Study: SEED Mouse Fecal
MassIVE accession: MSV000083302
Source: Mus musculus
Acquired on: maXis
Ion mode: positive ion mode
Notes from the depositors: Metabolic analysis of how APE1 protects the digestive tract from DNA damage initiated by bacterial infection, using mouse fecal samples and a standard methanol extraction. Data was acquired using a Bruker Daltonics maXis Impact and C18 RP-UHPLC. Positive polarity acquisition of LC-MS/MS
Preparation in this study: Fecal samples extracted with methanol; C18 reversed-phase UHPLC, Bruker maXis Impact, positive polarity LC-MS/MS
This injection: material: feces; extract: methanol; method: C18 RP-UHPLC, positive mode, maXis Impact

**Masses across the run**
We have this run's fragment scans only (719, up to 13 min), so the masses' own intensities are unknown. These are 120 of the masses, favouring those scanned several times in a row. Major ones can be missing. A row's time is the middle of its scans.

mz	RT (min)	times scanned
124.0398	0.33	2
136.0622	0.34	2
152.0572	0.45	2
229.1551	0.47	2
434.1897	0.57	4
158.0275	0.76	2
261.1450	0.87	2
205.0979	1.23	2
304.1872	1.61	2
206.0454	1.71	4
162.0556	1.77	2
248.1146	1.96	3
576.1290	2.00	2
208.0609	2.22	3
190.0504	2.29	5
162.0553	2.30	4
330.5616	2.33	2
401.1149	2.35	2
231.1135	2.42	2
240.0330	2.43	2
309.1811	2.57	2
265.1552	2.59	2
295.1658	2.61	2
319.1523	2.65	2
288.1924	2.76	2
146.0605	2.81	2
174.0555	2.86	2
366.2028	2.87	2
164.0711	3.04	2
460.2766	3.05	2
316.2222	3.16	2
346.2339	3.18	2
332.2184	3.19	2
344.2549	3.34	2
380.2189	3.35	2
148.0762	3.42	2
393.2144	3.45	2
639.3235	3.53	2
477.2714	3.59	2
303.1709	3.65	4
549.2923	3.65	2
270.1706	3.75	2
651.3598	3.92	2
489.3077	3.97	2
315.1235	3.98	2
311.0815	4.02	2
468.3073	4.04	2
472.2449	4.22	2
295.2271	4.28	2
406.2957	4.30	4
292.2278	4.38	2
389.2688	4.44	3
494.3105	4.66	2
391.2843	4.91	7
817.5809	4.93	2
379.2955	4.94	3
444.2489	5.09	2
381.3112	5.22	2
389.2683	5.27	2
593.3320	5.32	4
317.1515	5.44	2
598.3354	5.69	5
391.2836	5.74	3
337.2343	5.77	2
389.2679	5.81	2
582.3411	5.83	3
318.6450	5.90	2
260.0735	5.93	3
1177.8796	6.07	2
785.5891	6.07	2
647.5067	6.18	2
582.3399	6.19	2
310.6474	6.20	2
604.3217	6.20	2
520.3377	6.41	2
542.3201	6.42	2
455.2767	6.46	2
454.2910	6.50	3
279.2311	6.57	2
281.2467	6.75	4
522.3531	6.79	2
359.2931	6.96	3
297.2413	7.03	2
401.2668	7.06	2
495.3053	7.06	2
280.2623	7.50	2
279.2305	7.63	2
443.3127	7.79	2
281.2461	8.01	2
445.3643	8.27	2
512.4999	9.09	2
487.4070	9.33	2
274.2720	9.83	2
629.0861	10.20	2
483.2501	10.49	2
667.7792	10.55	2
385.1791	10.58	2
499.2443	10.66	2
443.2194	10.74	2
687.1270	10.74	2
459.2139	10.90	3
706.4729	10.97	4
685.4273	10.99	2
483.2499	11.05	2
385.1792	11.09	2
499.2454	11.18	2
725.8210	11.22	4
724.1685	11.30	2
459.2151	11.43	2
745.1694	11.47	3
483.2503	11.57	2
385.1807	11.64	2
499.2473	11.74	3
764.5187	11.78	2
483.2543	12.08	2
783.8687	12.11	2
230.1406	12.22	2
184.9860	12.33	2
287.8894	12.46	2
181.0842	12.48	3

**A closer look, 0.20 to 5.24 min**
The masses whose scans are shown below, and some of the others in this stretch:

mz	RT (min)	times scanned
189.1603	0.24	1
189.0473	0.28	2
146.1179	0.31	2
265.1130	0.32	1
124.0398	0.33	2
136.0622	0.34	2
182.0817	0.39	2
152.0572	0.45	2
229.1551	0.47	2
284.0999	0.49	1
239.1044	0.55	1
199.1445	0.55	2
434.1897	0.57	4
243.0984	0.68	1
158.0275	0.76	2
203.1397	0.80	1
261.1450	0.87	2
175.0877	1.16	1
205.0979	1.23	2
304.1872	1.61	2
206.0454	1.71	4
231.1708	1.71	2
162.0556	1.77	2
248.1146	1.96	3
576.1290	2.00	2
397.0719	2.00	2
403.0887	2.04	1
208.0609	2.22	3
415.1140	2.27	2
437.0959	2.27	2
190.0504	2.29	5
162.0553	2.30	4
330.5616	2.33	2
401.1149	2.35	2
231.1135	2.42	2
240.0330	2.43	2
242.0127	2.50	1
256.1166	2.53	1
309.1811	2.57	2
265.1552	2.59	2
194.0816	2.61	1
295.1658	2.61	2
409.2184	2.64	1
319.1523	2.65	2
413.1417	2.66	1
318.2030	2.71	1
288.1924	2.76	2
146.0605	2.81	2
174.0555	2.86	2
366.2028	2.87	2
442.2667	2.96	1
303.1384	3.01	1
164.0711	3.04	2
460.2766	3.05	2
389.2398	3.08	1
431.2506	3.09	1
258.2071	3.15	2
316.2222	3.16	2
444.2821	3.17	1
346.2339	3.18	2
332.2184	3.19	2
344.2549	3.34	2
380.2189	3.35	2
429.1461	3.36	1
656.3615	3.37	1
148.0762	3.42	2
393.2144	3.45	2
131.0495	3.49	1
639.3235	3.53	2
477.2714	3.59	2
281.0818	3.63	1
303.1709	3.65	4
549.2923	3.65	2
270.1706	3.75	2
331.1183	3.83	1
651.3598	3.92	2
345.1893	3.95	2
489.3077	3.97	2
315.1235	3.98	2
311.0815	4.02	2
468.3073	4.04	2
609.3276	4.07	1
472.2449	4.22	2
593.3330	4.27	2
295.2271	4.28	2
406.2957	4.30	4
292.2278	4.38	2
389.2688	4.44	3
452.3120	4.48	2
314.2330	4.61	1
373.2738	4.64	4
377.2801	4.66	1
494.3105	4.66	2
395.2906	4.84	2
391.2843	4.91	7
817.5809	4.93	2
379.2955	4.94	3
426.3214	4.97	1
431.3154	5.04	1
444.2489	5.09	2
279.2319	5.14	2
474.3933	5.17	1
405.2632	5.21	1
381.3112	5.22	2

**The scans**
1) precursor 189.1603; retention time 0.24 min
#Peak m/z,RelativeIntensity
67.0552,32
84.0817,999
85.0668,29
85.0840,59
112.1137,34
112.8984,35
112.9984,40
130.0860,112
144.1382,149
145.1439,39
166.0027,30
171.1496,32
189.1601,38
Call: [M+H]+ of C9H20N2O2. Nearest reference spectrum Nepsilon,nepsilon,nepsilon-trimethyllysine, C[N+](C)(C)CCCCC(N)C(=O)[O-]; the fit is partial, so an isomer is as likely. Class: Carboxylic acids and derivatives.
Peaks:
m/z 67.0552 C5H7+
m/z 84.0817 C5H10N+
m/z 130.0860 C6H12NO2+ loss of C3H9N
m/z 144.1382 C8H18NO+ loss of CH3NO
m/z 189.1601 precursor

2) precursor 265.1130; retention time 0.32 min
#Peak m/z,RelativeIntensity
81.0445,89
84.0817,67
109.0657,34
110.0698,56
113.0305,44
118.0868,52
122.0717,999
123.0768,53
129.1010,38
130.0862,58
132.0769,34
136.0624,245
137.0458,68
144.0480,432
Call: C12H17N4OS, [M]+: Thiamine or an isomer (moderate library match). Cc1ncc(C[n+]2csc(CCO)c2C)c(=N)[nH]1.
Peaks:
m/z 81.0445 C4H5N2+
m/z 122.0717 C6H8N3+
m/z 144.0480 C6H10NOS+

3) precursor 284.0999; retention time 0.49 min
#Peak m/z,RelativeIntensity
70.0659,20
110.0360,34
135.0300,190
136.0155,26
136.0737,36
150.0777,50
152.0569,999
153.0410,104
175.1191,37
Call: Ion C10H14N5O5+, likely [M+H]+ of C10H13N5O5; structure open. Confidence 0.97. Likely class: Purine nucleosides.
Structure candidates for C10H13N5O5 [M+H]+, most likely first:
Guanosine, Nc1nc2c(ncn2C2OC(CO)C(O)C2O)c(=O)[nH]1 0.42
something else 0.58
Peaks:
m/z 152.0569 C5H6N5O+
m/z 153.0410 C5H5N4O2+

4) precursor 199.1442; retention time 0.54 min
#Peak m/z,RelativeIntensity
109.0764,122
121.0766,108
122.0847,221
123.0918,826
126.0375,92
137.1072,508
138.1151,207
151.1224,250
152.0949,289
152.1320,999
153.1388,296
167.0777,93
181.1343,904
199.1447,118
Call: Composition C10H19N2O2+; not identified further. Confidence 0.96. Likely class: Azoles.
Peaks:
m/z 109.0764 C6H9N2+ loss of C4H10O2
m/z 121.0766 C7H9N2+
m/z 123.0918 C7H11N2+ loss of C3H8O2
m/z 137.1072 C8H13N2+ loss of C2H6O2
m/z 151.1224 C9H15N2+ loss of CH4O2
m/z 153.1388 C9H17N2+ loss of CH2O2
m/z 181.1343 C10H17N2O+ loss of H2O
m/z 199.1447 precursor

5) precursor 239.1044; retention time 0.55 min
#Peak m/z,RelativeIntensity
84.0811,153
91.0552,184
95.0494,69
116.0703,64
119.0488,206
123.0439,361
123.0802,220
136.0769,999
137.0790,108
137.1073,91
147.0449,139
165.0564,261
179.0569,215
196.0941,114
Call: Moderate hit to Gly-Tyr, NCC(=O)NC(Cc1ccc(O)cc1)C(=O)O; C11H14N2O4 as [M+H]+. The formula is firmer than the structure. (Organic acids and derivatives > Carboxylic acids and derivatives).
Peaks:
m/z 84.0811 C5H10N+
m/z 91.0552 C7H7+
m/z 95.0494 C6H7O+
m/z 119.0488 C8H7O+
m/z 123.0439 C7H7O2+
m/z 136.0769 C8H10NO+
m/z 147.0449 C9H7O2+ loss of C2H8N2O2
m/z 165.0564 C9H9O3+ loss of C2H6N2O

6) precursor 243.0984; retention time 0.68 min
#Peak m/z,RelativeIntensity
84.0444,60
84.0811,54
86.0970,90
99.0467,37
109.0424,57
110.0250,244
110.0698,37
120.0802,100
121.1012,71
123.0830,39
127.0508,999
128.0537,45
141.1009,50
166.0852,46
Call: Level 3: C10H14N2O5 | [M+H]+ | Thymidine or isomer | Cc1cn(C2CC(O)C(CO)O2)c(=O)nc1O The isomer 5-Methyl-3-deoxyuridine (Cc1cn(C2OC(CO)CC2O)c(=O)nc1O) fits about as well.
Peaks:
m/z 84.0444 C4H6NO+
m/z 110.0250 C5H4NO2+
m/z 127.0508 C5H7N2O2+

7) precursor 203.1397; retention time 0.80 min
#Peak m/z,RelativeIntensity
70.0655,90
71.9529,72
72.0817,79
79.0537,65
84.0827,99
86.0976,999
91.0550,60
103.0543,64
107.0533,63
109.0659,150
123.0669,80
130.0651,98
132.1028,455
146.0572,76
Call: Composition C9H19N2O3+; not identified further. Confidence 1.00. Likely class: Carboxylic acids and derivatives.
Structure candidates for C9H18N2O3 [M+H]+, most likely first:
Ala-Ile, CCC(C)C(NC(=O)C(C)N)C(=O)O 0.12
Ala-Leu, CC(C)CC(NC(=O)C(C)N)C(=O)O 0.06
something else 0.82
Peaks:
m/z 70.0655 C4H8N+
m/z 72.0817 C4H10N+
m/z 79.0537 C6H7+
m/z 84.0827 C5H10N+
m/z 86.0976 C5H12N+
m/z 91.0550 C7H7+
m/z 103.0543 C8H7+
m/z 109.0659 C7H9O+
m/z 132.1028 C6H14NO2+ loss of C3H5NO

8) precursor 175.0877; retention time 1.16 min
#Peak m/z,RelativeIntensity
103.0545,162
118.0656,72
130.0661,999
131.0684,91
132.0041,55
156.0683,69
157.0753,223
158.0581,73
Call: Ion C10H11N2O+, likely [M+H]+ of C10H10N2O; structure open. Confidence 0.99.
Structure candidates for C10H10N2O [M+H]+, most likely first:
2-amino-1-(1H-indol-3-yl)ethanone, NCC(=O)c1c[nH]c2ccccc12 0.17
something else 0.83
Peaks:
m/z 103.0545 C8H7+ loss of C2H4N2O
m/z 118.0656 C8H8N+ loss of C2H3NO
m/z 130.0661 C9H8N+ loss of CH3NO
m/z 157.0753 C10H9N2+ loss of H2O

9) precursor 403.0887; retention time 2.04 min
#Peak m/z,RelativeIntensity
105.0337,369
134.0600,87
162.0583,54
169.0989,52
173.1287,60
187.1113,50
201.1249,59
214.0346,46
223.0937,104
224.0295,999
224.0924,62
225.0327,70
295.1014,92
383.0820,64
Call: Formula candidates: C15H20N2O9P+, score 0.14.

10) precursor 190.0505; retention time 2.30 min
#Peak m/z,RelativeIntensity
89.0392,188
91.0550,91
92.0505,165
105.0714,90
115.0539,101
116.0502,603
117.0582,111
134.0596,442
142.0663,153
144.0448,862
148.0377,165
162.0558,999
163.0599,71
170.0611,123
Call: Likely metal adduct ion. Confidence 0.68.

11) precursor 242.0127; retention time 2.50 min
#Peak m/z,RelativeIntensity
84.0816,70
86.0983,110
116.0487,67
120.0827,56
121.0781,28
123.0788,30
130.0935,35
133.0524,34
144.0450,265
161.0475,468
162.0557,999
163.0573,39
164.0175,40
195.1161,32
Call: Ion C9H8NO5S+, likely [M+H]+ of C9H7NO5S; structure open. Confidence 0.95.
Structure candidates for C9H7NO5S [M+H]+, most likely first:
(2-oxo-1H-quinolin-8-yl) hydrogen sulfate, O=c1ccc2cccc(OS(=O)(=O)O)c2[nH]1 0.24
(8-hydroxyquinolin-5-yl) hydrogen sulfate, O=S(=O)(O)Oc1ccc(O)c2ncccc12 0.10
2,8-Quinolinediol 2-sulfate, O=S(=O)(O)Oc1ccc2cccc(O)c2n1 0.03
something else 0.63
Peaks:
m/z 116.0487 C8H6N+
m/z 144.0450 C9H6NO+ loss of H2O4S
m/z 162.0557 C9H8NO2+ loss of SO3

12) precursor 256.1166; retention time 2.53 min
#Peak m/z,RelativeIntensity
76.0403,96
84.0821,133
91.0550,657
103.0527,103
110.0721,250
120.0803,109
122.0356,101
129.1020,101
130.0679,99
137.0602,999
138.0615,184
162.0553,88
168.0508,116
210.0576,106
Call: Formula candidates: C12H18NO5+, score 0.56. If C12H18NO5+: assigned product ions: 162.0553 C9H8NO2+, 137.0602 C8H9O2+, 120.0803 C8H10N+, 103.0527 C8H7+, 91.0550 C7H7+, 84.0821 C5H10N+, 76.0403 C2H6NO2+.

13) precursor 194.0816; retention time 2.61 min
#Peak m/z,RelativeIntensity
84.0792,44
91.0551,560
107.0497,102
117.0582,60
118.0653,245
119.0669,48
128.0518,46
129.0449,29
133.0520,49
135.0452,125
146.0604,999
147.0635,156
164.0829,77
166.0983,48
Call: Composition C10H12NO3+; not identified further. Confidence 0.99.
Peaks:
m/z 91.0551 C7H7+
m/z 107.0497 C7H7O+ loss of C3H5NO2
m/z 118.0653 C8H8N+ loss of C2H4O3
m/z 135.0452 C8H7O2+ loss of C2H5NO
m/z 146.0604 C9H8NO+ loss of CH4O2

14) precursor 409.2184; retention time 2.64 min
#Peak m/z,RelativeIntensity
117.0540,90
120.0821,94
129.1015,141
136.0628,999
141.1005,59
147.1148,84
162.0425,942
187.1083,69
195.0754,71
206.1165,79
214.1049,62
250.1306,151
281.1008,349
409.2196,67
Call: Ion C17H33N2O9+, likely [M+H]+ of C17H32N2O9; structure open. A better scan would help confirm this. Confidence 0.80.
Peaks:
m/z 117.0540 C5H9O3+
m/z 120.0821 C8H10N+
m/z 129.1015 C6H13N2O+
m/z 141.1005 C7H13N2O+
m/z 147.1148 C6H15N2O2+
m/z 187.1083 C8H15N2O3+
m/z 195.0754 C9H11N2O3+
m/z 206.1165 C12H16NO2+
m/z 214.1049 C10H16NO4+
m/z 250.1306 C10H20NO6+
m/z 409.2196 precursor

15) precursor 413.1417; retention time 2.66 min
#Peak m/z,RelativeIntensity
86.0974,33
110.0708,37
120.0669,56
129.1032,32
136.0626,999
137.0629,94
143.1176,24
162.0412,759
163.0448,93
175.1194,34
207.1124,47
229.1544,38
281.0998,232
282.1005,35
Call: C15H20N6O8, [M+H]+: N6-Threonylcarbamoyladenosine or an isomer (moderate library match). CC(O)C(NC(=O)Nc1ncnc2c1ncn2C1OC(CO)C(O)C1O)C(=O)O. Class: Nucleosides, nucleotides, and analogues / Purine nucleosides.
Peaks:
m/z 120.0669 C4H10NO3+
m/z 136.0626 C5H6N5+
m/z 281.0998 C10H13N6O4+

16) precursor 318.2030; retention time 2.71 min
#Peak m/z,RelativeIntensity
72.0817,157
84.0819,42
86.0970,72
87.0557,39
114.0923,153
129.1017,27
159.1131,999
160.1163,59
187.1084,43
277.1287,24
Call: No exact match. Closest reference: ValylIsoleucine, CCC(C)C(NC(=O)C(N)C(C)C)C(=O)O ([M+H]+ 231.1703), shifted by +87.0320 (+C3H5NO2). (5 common, 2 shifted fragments) That gives C14H27N3O5 ([M+H]+). The link is tentative.
Peaks:
m/z 72.0817 C4H10N+
m/z 84.0819 C5H10N+
m/z 86.0970 C5H12N+
m/z 129.1017 C6H13N2O+
m/z 159.1131 C7H15N2O2+

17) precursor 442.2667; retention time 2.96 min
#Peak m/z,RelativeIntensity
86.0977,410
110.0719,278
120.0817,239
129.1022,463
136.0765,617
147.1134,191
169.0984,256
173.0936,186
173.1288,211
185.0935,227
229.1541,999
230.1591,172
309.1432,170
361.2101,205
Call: Ion formula probably C20H36N5O6+. Another ion of the same compound would help confirm this. Confidence 0.51.
Peaks:
m/z 86.0977 C5H12N+
m/z 110.0719 C5H8N3+
m/z 120.0817 C8H10N+
m/z 129.1022 C6H13N2O+
m/z 136.0765 C8H10NO+
m/z 147.1134 C6H15N2O2+
m/z 169.0984 C8H13N2O2+
m/z 173.0936 C7H13N2O3+
m/z 173.1288 C8H17N2O2+
m/z 185.0935 C8H13N2O3+
m/z 229.1541 C11H21N2O3+
m/z 309.1432 C15H21N2O5+

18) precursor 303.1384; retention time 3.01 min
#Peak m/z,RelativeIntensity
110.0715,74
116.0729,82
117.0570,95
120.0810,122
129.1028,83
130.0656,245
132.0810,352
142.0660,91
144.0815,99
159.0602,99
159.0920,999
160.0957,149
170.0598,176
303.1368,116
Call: Formula candidates: C13H23N2O4S+, score 0.23.

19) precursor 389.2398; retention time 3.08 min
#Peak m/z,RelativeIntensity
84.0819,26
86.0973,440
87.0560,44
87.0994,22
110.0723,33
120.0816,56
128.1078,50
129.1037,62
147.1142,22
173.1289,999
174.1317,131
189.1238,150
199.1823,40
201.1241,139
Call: Ion C17H33N4O6+, likely [M+H]+ of C17H32N4O6; structure open. Confidence 0.95. Likely class: Polypeptides.
Structure candidates for C17H32N4O6 [M+H]+, most likely first:
CC(C)CC(NC(=O)C(N)CO)C(=O)NC(CC(C)C)C(=O)NCC(=O)O (in silico) 0.12
CCC(C)C(NC(=O)C(N)CO)C(=O)NC(CC(C)C)C(=O)NCC(=O)O (in silico) 0.03
something else 0.85
Peaks:
m/z 86.0973 C5H12N+
m/z 87.0560 C3H7N2O+
m/z 120.0816 C8H10N+
m/z 128.1078 C7H14NO+
m/z 129.1037 C6H13N2O+
m/z 173.1289 C8H17N2O2+
m/z 189.1238 C8H17N2O3+
m/z 199.1823 C11H23N2O+
m/z 201.1241 C9H17N2O3+

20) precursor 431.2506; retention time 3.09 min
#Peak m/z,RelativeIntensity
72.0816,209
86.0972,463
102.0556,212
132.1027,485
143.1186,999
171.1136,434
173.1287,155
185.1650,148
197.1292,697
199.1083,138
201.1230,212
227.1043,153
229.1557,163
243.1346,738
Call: Ion C19H35N4O7+, likely [M+H]+ of C19H34N4O7; structure open. Confidence 0.92.
Peaks:
m/z 72.0816 C4H10N+
m/z 86.0972 C5H12N+
m/z 102.0556 C4H8NO2+
m/z 132.1027 C6H14NO2+
m/z 143.1186 C7H15N2O+
m/z 171.1136 C8H15N2O2+
m/z 173.1287 C8H17N2O2+
m/z 185.1650 C10H21N2O+
m/z 197.1292 C10H17N2O2+
m/z 199.1083 C9H15N2O3+
m/z 201.1230 C9H17N2O3+
m/z 229.1557 C11H21N2O3+
m/z 243.1346 C11H19N2O4+

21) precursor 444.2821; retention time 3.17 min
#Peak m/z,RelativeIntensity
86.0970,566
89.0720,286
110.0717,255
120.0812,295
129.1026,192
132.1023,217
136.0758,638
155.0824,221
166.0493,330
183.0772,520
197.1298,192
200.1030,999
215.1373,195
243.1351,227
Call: Ion C20H38N5O6+, likely [M+H]+ of C20H37N5O6; structure open. Confidence 0.94.
Peaks:
m/z 86.0970 C5H12N+
m/z 89.0720 C3H9N2O+
m/z 110.0717 C5H8N3+
m/z 120.0812 C8H10N+
m/z 129.1026 C6H13N2O+
m/z 132.1023 C6H14NO2+
m/z 136.0758 C8H10NO+
m/z 155.0824 C7H11N2O2+
m/z 166.0493 C8H8NO3+
m/z 183.0772 C8H11N2O3+
m/z 197.1298 C10H17N2O2+
m/z 200.1030 C8H14N3O3+

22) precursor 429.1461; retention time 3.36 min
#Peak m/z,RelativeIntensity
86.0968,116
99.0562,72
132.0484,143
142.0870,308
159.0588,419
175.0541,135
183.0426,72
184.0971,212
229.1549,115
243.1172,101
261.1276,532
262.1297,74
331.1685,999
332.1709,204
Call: Ion C15H30N2O8PS+, likely [M+H]+ of C15H29N2O8PS; structure open. Confidence 0.96. Likely class: Carboxylic acids and derivatives.
Structure candidates for C15H29N2O8PS [M+H]+, most likely first:
butanoyl-4'-phosphopantetheine, CCCC(=O)SCCNC(=O)CCNC(=O)C(O)C(C)(C)COP(=O)(O)O 0.47
something else 0.53
Peaks:
m/z 86.0968 C5H12N+
m/z 99.0562 C4H7N2O+
m/z 132.0484 C5H10NOS+
m/z 142.0870 C7H12NO2+
m/z 184.0971 C9H14NO3+
m/z 229.1549 C11H21N2O3+
m/z 331.1685 C15H27N2O4S+ loss of H3PO4

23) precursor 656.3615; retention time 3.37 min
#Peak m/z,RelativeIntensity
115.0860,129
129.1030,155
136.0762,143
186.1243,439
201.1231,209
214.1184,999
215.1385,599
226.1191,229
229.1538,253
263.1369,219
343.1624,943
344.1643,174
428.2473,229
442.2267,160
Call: Fragments with one fitting formula: 115.0860 C5H11N2O+.

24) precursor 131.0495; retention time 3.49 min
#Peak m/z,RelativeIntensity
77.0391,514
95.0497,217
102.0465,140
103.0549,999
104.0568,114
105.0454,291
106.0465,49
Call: Composition C9H7O+; not identified further. Confidence 1.00.
Peaks:
m/z 77.0391 C6H5+ loss of C3H2O
m/z 103.0549 C8H7+ loss of CO

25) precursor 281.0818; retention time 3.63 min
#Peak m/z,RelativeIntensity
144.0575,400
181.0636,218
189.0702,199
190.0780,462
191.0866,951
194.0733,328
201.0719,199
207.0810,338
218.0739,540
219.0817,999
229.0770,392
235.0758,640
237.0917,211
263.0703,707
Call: Composition C17H13O4+; not identified further. Confidence 1.00. Likely class: Naphthalenes.
Peaks:
m/z 181.0636 C13H9O+
m/z 189.0702 C15H9+ loss of C2H4O4
m/z 191.0866 C15H11+ loss of C2H2O4
m/z 201.0719 C16H9+ loss of CH4O4
m/z 207.0810 C15H11O+ loss of C2H2O3
m/z 219.0817 C16H11O+ loss of CH2O3
m/z 235.0758 C16H11O2+ loss of CH2O2
m/z 237.0917 C16H13O2+ loss of CO2
m/z 263.0703 C17H11O3+ loss of H2O

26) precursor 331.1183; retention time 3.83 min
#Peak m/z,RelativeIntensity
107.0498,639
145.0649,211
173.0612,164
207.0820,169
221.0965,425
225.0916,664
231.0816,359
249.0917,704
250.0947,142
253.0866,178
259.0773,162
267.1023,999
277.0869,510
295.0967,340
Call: Ion C18H19O6+, likely [M+H]+ of C18H18O6; structure open. Confidence 0.98.
Peaks:
m/z 107.0498 C7H7O+
m/z 145.0649 C10H9O+
m/z 173.0612 C11H9O2+
m/z 207.0820 C15H11O+
m/z 221.0965 C16H13O+
m/z 225.0916 C15H13O2+
m/z 231.0816 C17H11O+
m/z 249.0917 C17H13O2+
m/z 253.0866 C16H13O3+ loss of C2H6O3
m/z 259.0773 C18H11O2+
m/z 267.1023 C17H15O3+ loss of CH2O2 + H2O
m/z 277.0869 C18H13O3+ loss of 3 H2O
m/z 295.0967 C18H15O4+ loss of 2 H2O

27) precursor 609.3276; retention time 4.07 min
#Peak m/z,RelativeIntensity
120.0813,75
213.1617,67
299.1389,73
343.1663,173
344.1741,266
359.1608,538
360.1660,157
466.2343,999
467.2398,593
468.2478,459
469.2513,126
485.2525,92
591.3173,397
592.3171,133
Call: Ion C33H45N4O7+, likely [M+H]+ of C33H44N4O7; structure open. Confidence 0.98. Likely class: Tetrapyrroles and derivatives.
Peaks:
m/z 120.0813 C8H10N+
m/z 299.1389 C17H19N2O3+
m/z 467.2398 C28H35O6+
m/z 485.2525 C28H37O7+
m/z 591.3173 C33H43N4O6+ loss of H2O

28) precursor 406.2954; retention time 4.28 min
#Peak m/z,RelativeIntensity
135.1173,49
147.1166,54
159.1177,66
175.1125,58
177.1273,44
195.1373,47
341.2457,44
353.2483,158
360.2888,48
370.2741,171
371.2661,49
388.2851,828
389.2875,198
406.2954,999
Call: Ion C24H40NO4+, likely [M+H]+ of C24H39NO4; structure open. Confidence 0.78. Likely class: Steroids and steroid derivatives.
Structure candidates for C24H39NO4 [M+H]+, most likely first:
CC(CCC(=O)O)C1CCC2C3C(=NO)CC4CC(O)CCC4(C)C3CCC12C 0.13
CC(CCC(=O)O)C1CCC2C3NC(=O)CC4CC(O)CCC4(C)C3CCC12C 0.10
CC(CCC(=O)O)C1CCC2C3CCC4CC(O)CCC4(C)C3CC(=O)NC12C 0.06
CC(CCC(=O)O)C1CCC2C3C(N)C(=O)C4CC(O)CCC4(C)C3CCC12C (in silico) 0.06
CC(CCC(=O)O)C1CCC2C1(C)CCC1C3(C)CCC(O)CC3CC(=O)C12N 0.04
something else 0.61
Peaks:
m/z 135.1173 C10H15+
m/z 147.1166 C11H15+
m/z 159.1177 C12H15+
m/z 175.1125 C12H15O+
m/z 177.1273 C12H17O+
m/z 195.1373 C12H19O2+
m/z 341.2457 C23H33O2+
m/z 353.2483 C24H33O2+ loss of 2 H2O + NH3
m/z 360.2888 C23H38NO2+ loss of CH2O2
m/z 370.2741 C24H36NO2+ loss of 2 H2O
m/z 388.2851 C24H38NO3+ loss of H2O
m/z 406.2954 precursor

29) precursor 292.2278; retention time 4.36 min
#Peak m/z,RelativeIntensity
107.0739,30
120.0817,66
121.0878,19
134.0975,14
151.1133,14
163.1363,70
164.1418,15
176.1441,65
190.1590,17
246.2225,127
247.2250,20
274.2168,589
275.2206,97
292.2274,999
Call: Ion C18H30NO2+, likely [M+H]+ of C18H29NO2; structure open. Confidence 0.99.
Peaks:
m/z 120.0817 C8H10N+
m/z 176.1441 C12H18N+
m/z 246.2225 C17H28N+ loss of CH2O2
m/z 274.2168 C18H28NO+ loss of H2O
m/z 292.2274 precursor

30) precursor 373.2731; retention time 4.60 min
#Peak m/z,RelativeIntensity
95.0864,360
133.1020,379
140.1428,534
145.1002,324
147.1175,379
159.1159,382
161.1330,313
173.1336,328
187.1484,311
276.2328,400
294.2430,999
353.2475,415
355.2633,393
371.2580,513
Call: Ion formula probably C24H37O3+. Confidence 0.86. Likely class: Steroids and steroid derivatives.
Peaks:
m/z 95.0864 C7H11+
m/z 133.1020 C10H13+
m/z 145.1002 C11H13+
m/z 147.1175 C11H15+
m/z 159.1159 C12H15+
m/z 161.1330 C12H17+
m/z 173.1336 C13H17+
m/z 187.1484 C14H19+
m/z 355.2633 C24H35O2+ loss of H2O

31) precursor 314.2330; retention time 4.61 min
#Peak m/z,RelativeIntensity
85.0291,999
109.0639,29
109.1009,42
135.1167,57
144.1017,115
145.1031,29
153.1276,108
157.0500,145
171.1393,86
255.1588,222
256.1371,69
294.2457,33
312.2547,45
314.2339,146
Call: CAR 10:1, C17H31NO4, [M+H]+; acylcarnitine by its class-specific fragments.
Peaks:
m/z 85.0291 C4H5O2+
m/z 109.1009 C8H13+
m/z 135.1167 C10H15+
m/z 144.1017 C7H14NO2+
m/z 153.1276 C10H17O+
m/z 157.0500 C7H9O4+
m/z 171.1393 C10H19O2+
m/z 255.1588 C14H23O4+ loss of C3H9N
m/z 314.2339 precursor

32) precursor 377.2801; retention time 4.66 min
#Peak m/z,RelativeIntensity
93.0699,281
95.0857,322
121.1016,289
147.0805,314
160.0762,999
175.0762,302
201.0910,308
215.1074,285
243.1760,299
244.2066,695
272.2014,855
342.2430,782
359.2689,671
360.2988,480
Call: Ion formula probably C22H37N2O3+. Confidence 0.54.
Peaks:
m/z 93.0699 C7H9+
m/z 95.0857 C7H11+
m/z 121.1016 C9H13+
m/z 147.0805 C10H11O+
m/z 160.0762 C10H10NO+
m/z 175.0762 C11H11O2+
m/z 201.0910 C13H13O2+
m/z 243.1760 C17H23O+
m/z 244.2066 C17H26N+
m/z 272.2014 C18H26NO+
m/z 342.2430 C22H32NO2+ loss of H2O + NH3
m/z 359.2689 C22H35N2O2+ loss of H2O

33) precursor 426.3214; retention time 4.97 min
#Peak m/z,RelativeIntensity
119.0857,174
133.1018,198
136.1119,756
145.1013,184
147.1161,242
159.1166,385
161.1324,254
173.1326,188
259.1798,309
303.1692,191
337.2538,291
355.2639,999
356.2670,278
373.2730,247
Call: Composition C24H44NO5+; not identified further. Confidence 1.00. Likely class: Steroids and steroid derivatives.
Peaks:
m/z 119.0857 C9H11+
m/z 133.1018 C10H13+
m/z 145.1013 C11H13+
m/z 147.1161 C11H15+
m/z 159.1166 C12H15+
m/z 161.1324 C12H17+
m/z 173.1326 C13H17+
m/z 337.2538 C24H33O+
m/z 355.2639 C24H35O2+
m/z 373.2730 C24H37O3+ loss of 2 H2O + NH3

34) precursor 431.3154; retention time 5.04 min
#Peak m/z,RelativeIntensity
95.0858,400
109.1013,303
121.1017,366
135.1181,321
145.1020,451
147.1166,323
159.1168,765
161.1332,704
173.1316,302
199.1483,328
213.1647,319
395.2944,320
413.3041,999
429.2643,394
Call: Composition C27H43O4+; not identified further. Confidence 1.00. Likely class: Steroids and steroid derivatives.
Peaks:
m/z 95.0858 C7H11+
m/z 109.1013 C8H13+
m/z 121.1017 C9H13+
m/z 135.1181 C10H15+
m/z 145.1020 C11H13+
m/z 147.1166 C11H15+
m/z 159.1168 C12H15+
m/z 161.1332 C12H17+
m/z 173.1316 C13H17+
m/z 199.1483 C15H19+
m/z 213.1647 C16H21+
m/z 395.2944 C27H39O2+ loss of 2 H2O
m/z 413.3041 C27H41O3+ loss of H2O

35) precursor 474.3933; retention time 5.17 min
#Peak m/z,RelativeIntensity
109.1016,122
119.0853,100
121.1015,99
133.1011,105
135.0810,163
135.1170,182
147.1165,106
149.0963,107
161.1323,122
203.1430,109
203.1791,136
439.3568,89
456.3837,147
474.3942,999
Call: Composition C30H52NO3+; not identified further. Confidence 1.00.
Peaks:
m/z 109.1016 C8H13+
m/z 119.0853 C9H11+
m/z 121.1015 C9H13+
m/z 133.1011 C10H13+
m/z 135.0810 C9H11O+
m/z 135.1170 C10H15+
m/z 147.1165 C11H15+
m/z 149.0963 C10H13O+
m/z 161.1323 C12H17+
m/z 203.1430 C14H19O+
m/z 203.1791 C15H23+
m/z 439.3568 C30H47O2+ loss of H2O + NH3
m/z 456.3837 C30H50NO2+ loss of H2O
m/z 474.3942 precursor

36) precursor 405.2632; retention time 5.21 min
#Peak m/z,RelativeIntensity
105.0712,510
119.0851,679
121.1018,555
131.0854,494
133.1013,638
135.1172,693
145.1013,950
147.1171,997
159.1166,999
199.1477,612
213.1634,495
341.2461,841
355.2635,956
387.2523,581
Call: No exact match. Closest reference: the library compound, COC(=O)CCC(C)C1CCC2C3C(=O)C(O)C4CC(O)CCC4(C)C3CCC12C ([M+H]+ 421.2949), shifted by -16.0313 (-CH4). (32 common, 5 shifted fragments) So [M+H]+ of C24H36O5. The scaffold is a hypothesis.
Peaks:
m/z 105.0712 C8H9+
m/z 119.0851 C9H11+
m/z 121.1018 C9H13+
m/z 131.0854 C10H11+
m/z 133.1013 C10H13+
m/z 135.1172 C10H15+
m/z 145.1013 C11H13+
m/z 147.1171 C11H15+
m/z 159.1166 C12H15+
m/z 199.1477 C15H19+
m/z 213.1634 C16H21+
m/z 341.2461 C23H33O2+ loss of CH2O2 + H2O
m/z 387.2523 C24H35O4+ loss of H2O

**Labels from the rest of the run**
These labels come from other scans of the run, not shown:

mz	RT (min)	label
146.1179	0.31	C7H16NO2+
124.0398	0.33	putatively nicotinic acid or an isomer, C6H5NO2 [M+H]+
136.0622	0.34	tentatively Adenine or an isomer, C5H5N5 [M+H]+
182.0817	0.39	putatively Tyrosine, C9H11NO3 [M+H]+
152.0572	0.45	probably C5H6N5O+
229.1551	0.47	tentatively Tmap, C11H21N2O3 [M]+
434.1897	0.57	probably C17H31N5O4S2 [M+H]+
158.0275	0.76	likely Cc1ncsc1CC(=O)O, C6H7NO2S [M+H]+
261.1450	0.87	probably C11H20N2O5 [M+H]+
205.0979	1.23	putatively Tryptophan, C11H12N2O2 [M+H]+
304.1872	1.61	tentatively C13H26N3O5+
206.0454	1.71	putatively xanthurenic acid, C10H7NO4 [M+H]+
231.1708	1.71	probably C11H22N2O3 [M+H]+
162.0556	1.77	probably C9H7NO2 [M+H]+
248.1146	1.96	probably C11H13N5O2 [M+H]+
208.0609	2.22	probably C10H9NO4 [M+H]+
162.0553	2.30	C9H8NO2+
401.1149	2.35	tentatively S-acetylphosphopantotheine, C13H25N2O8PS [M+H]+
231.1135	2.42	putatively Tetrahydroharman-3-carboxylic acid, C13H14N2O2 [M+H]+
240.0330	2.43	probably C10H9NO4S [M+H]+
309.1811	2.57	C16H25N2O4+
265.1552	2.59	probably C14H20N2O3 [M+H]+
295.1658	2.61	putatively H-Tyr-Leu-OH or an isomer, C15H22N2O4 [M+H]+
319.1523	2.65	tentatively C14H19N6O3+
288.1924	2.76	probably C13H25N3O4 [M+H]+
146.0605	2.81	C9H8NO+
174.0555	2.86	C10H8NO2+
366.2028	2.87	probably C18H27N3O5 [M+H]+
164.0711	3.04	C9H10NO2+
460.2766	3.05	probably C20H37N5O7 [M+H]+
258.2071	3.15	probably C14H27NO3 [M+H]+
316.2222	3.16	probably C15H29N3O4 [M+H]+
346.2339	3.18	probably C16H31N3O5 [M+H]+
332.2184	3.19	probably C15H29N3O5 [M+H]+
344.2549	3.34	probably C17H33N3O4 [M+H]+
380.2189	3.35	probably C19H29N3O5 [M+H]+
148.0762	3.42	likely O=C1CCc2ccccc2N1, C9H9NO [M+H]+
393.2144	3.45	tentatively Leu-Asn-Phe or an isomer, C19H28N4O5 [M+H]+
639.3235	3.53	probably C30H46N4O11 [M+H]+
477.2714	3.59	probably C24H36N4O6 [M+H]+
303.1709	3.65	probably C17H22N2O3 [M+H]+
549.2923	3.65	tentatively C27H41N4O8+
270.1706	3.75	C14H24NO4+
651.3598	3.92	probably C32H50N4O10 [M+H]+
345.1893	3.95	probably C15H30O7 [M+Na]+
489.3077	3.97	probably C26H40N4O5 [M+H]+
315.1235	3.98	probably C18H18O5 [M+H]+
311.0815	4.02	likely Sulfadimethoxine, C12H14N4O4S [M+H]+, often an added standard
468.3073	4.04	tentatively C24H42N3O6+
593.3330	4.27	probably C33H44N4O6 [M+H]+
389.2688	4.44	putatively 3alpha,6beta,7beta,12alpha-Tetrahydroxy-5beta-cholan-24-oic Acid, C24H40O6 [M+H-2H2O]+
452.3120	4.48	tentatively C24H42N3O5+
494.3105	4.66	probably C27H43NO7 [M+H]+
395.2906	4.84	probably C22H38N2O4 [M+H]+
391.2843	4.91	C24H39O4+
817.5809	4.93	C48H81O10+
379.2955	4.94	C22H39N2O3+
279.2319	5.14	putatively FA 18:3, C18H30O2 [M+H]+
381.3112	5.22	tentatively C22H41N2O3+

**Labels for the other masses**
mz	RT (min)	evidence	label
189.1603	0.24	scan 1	tentatively Nepsilon,nepsilon,nepsilon-trimethyllysine or an isomer, C9H20N2O2 [M+H]+
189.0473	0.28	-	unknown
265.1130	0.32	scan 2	tentatively Thiamine or an isomer, C12H17N4OS [M]+
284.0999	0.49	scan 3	probably C10H13N5O5 [M+H]+
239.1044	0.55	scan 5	tentatively Gly-Tyr or an isomer, C11H14N2O4 [M+H]+
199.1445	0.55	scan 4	C10H19N2O2+
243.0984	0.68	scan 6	tentatively Thymidine or an isomer, C10H14N2O5 [M+H]+
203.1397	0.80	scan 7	C9H19N2O3+
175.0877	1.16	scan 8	probably C10H10N2O [M+H]+
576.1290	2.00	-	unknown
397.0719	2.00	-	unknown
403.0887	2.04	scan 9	unknown
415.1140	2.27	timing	probably [2M+H]+ of the molecule that gives 208.0609 (C10H9NO4)
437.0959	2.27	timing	probably [2M+Na]+ of the molecule that gives 208.0609 (C10H9NO4)
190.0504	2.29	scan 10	probably a metal adduct ion
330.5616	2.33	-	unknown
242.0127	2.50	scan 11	probably C9H7NO5S [M+H]+
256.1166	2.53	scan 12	unknown
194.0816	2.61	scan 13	C10H12NO3+
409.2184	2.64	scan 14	probably C17H32N2O9 [M+H]+
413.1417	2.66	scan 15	tentatively N6-Threonylcarbamoyladenosine or an isomer, C15H20N6O8 [M+H]+
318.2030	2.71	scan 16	probably C14H27N3O5 [M+H]+
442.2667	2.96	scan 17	tentatively C20H36N5O6+
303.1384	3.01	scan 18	unknown
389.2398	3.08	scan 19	probably C17H32N4O6 [M+H]+
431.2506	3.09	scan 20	probably C19H34N4O7 [M+H]+
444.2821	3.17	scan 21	probably C20H37N5O6 [M+H]+
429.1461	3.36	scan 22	probably C15H29N2O8PS [M+H]+
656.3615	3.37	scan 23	unknown
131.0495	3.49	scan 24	C9H7O+
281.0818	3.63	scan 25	C17H13O4+
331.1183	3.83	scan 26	probably C18H18O6 [M+H]+
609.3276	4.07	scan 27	probably C33H44N4O7 [M+H]+
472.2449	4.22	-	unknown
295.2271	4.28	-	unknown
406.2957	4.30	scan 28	probably C24H39NO4 [M+H]+
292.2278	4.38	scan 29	probably C18H29NO2 [M+H]+
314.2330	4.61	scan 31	CAR 10:1, C17H31NO4 [M+H]+
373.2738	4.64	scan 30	tentatively C24H37O3+
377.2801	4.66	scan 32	tentatively C22H37N2O3+
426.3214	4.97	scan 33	C24H44NO5+
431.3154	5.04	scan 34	C27H43O4+
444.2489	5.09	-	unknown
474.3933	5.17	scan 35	C30H52NO3+
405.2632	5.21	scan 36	probably C24H36O5 [M+H]+

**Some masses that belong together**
- At 2.22 min, 3 masses probably come from one molecule, C10H9NO4: 208.0609 [M+H]+, 415.1140 [2M+H]+ and 437.0959 [2M+Na]+.